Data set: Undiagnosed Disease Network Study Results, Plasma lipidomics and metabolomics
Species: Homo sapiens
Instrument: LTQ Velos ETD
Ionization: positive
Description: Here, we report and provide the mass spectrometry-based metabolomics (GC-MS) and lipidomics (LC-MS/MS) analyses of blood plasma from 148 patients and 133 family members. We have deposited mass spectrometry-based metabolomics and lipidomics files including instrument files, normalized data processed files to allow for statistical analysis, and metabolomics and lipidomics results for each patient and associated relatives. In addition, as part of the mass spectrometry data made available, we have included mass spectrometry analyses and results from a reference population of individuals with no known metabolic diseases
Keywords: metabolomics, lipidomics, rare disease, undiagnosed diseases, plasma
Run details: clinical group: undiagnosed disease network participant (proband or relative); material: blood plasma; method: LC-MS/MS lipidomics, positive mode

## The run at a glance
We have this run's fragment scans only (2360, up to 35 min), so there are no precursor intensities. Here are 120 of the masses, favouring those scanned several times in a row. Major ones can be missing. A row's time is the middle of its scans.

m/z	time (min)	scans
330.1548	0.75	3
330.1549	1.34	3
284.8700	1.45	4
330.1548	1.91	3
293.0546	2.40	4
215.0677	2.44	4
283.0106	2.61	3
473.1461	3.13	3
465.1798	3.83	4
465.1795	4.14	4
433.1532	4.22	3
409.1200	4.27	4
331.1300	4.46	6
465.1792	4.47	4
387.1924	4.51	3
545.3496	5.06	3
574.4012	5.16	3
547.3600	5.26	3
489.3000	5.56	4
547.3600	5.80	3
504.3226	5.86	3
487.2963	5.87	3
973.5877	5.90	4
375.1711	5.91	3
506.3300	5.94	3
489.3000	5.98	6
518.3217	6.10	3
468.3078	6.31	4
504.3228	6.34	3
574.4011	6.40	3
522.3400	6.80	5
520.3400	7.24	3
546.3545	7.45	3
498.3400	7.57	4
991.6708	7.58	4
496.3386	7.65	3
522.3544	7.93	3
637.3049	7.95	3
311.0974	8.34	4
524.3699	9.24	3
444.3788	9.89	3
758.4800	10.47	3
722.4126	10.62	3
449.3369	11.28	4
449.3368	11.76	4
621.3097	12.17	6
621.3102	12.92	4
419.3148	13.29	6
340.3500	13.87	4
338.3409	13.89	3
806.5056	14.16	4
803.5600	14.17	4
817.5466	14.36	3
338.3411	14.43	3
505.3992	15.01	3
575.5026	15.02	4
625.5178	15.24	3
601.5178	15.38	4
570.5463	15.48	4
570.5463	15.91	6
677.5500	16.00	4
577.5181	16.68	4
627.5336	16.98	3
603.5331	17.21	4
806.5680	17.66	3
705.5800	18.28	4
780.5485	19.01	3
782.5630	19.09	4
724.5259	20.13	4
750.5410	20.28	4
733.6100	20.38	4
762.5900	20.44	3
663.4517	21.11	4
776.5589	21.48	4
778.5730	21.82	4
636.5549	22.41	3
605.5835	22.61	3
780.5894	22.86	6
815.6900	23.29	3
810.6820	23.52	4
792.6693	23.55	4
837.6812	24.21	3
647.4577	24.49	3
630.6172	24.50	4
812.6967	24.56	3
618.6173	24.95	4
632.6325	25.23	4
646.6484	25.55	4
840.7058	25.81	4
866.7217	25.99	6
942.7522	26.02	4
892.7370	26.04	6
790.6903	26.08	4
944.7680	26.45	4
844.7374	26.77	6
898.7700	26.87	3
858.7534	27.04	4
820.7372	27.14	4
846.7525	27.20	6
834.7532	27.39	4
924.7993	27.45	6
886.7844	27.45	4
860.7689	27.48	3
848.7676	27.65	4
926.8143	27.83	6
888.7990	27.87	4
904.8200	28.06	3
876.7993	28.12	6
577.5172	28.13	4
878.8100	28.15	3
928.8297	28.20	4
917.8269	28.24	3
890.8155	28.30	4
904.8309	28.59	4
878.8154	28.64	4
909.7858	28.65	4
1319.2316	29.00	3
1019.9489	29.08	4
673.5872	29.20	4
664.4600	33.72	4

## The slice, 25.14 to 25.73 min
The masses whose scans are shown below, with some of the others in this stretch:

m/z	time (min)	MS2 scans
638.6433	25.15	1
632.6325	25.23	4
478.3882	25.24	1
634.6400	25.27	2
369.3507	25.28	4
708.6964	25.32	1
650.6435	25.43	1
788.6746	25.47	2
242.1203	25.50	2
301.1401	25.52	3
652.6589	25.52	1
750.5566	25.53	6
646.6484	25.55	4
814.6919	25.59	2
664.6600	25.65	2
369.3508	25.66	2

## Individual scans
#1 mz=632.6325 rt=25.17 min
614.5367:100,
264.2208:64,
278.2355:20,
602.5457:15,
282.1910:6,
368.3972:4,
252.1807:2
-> Ion formula C42H82NO2+; adduct and structure open. A better scan would help confirm this. Much of the strong signal is not assigned to this ion.

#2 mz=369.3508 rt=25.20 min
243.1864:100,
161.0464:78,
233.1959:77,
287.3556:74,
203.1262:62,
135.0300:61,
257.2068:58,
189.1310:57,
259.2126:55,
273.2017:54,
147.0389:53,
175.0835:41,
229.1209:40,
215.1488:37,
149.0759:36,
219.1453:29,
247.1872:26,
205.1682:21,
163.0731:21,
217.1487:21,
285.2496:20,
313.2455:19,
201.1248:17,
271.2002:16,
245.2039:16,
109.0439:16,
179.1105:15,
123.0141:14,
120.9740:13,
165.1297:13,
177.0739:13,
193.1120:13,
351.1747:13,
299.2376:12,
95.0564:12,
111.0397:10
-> Ion formula C27H45+; adduct and structure open. A better scan would help confirm this. Much of the strong signal is not assigned to this ion.

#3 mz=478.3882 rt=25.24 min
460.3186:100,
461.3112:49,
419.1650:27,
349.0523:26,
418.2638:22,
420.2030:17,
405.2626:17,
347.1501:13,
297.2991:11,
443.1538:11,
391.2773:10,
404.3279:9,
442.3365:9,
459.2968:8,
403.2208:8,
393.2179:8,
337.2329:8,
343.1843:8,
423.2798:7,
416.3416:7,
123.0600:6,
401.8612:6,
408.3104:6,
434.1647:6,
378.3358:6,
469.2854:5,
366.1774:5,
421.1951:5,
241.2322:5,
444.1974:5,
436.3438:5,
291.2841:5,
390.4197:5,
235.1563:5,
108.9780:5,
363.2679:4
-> Tentative composition C29H52NO4+. Much of the strong signal is not assigned to this ion.

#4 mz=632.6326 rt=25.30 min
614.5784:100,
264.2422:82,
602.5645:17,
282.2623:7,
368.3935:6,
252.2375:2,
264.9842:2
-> Tentative composition C42H82NO2+. A better scan would help confirm this. Much of the strong signal is not assigned to this ion.

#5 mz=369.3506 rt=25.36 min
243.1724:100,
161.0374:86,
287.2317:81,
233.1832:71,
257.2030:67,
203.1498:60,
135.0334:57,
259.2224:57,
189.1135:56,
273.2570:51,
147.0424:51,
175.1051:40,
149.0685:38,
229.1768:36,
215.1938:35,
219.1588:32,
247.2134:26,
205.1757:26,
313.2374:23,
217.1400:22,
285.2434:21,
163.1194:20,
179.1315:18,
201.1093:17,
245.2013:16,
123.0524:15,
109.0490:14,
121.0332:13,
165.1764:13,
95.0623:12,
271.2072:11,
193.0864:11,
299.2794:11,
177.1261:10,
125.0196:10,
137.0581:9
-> Ion formula C27H45+; adduct and structure open. A better scan would help confirm this. Much of the strong signal is not assigned to this ion.

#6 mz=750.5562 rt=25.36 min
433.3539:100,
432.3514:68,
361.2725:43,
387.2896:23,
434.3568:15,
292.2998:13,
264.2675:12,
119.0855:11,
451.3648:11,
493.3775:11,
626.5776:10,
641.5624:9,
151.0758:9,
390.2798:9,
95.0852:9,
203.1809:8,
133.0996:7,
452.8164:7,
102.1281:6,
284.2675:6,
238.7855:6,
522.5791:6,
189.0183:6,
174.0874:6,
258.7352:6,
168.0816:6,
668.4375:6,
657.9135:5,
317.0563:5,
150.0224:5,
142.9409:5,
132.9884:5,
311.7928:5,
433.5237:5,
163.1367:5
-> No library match. No formula scored well. Small ions: 174.0874 C6H12N3O3+, 151.0758 C9H11O2+, 119.0855 C9H11+, 102.1281 C6H16N+, 95.0852 C7H11+.

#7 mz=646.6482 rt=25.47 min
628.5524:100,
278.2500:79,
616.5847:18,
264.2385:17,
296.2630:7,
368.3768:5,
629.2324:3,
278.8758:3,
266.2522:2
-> Ion formula C43H84NO2+; adduct and structure open. A better scan would help confirm this. Much of the strong signal is not assigned to this ion.

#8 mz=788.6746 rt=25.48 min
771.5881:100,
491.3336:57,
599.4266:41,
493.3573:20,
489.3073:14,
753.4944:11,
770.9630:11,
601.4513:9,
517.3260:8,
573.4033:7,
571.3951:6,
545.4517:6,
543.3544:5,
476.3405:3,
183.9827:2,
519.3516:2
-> Tentative composition C49H90NO6+. Much of the strong signal is not assigned to this ion.

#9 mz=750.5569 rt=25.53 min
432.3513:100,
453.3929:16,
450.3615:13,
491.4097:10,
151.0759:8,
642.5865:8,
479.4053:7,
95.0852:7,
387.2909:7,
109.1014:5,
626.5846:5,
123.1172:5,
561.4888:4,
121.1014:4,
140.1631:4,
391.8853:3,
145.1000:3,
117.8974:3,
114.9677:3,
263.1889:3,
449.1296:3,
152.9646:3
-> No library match. No formula scored well. Small ions: 151.0759 C9H11O2+, 109.1014 C8H13+, 95.0852 C7H11+.

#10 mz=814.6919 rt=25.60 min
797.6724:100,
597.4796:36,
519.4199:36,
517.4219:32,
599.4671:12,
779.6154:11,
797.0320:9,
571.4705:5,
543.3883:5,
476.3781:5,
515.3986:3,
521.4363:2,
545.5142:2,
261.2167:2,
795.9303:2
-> Ion formula C51H92NO6+; adduct and structure open. A better scan would help confirm this.

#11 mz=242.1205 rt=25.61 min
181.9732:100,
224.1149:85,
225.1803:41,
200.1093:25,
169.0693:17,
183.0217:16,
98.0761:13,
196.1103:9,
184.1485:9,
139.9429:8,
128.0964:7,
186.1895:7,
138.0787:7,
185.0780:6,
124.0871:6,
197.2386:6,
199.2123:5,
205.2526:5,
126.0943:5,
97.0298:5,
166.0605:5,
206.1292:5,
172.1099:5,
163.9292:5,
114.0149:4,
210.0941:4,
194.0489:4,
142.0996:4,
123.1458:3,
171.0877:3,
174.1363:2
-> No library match. No formula scored well. Mass differences fit C2H2O to 200.1093.

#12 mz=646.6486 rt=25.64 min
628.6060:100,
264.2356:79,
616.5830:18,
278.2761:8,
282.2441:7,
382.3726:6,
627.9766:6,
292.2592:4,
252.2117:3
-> Tentative composition C43H84NO2+. A better scan would help confirm this. Much of the strong signal is not assigned to this ion.

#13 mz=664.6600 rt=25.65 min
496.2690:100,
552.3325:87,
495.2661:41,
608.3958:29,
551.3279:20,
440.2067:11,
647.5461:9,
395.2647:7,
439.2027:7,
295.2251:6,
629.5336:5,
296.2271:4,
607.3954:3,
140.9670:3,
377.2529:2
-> Tentative composition C43H86NO3+. Much of the strong signal is not assigned to this ion.

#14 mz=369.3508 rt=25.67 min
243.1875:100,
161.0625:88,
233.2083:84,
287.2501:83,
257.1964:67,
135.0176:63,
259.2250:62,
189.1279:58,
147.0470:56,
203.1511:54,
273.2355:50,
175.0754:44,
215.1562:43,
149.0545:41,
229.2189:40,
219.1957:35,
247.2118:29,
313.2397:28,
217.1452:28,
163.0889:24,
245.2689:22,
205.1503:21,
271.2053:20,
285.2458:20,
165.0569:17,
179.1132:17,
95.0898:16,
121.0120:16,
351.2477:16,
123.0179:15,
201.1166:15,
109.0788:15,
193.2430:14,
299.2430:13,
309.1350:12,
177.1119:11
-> Ion formula C27H45+; adduct and structure open. A better scan would help confirm this. Much of the strong signal is not assigned to this ion.

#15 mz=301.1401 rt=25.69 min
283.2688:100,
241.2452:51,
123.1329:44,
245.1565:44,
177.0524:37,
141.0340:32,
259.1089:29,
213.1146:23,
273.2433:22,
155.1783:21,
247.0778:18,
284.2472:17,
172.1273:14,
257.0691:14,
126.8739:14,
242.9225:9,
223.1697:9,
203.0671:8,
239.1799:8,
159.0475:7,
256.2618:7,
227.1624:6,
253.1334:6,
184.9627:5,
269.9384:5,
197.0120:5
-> Tentative composition C16H22NaO4+. A better scan would help confirm this.

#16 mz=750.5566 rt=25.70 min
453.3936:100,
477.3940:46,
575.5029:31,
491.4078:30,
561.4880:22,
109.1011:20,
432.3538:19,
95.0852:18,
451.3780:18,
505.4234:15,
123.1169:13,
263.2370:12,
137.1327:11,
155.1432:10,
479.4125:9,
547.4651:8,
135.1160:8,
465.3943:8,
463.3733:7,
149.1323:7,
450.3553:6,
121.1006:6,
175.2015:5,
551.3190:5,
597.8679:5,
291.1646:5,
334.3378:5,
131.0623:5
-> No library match. No formula scored well. Small ions: 155.1432 C10H19O+, 149.1323 C11H17+, 137.1327 C10H17+, 123.1169 C9H15+, 121.1006 C9H13+, 109.1011 C8H13+, 95.0852 C7H11+.

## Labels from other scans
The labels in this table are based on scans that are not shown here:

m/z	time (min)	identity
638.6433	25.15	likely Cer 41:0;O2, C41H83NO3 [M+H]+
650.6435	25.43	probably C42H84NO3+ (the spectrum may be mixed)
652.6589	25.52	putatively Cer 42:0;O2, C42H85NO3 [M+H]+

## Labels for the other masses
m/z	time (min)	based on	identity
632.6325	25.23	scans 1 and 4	probably C42H82NO2+ (the spectrum may be mixed)
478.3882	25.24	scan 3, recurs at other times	tentatively C29H52NO4+ (the spectrum may be mixed) (perhaps background, or a peak's tail)
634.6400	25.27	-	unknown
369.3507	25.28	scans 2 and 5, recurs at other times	probably C27H45+ (the spectrum may be mixed) (perhaps background, or a peak's tail)
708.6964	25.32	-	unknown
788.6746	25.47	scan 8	tentatively C49H90NO6+ (the spectrum may be mixed)
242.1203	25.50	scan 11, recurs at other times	unknown (perhaps background, or a peak's tail)
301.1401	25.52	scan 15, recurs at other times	tentatively C16H22NaO4+ (perhaps background, or a peak's tail)
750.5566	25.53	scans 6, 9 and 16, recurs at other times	unknown (perhaps background, or a peak's tail)
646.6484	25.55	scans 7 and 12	probably C43H84NO2+ (the spectrum may be mixed)
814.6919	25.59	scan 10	probably C51H92NO6+
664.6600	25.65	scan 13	tentatively C43H86NO3+ (the spectrum may be mixed)
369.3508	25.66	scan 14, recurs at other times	probably C27H45+ (the spectrum may be mixed) (perhaps background, or a peak's tail)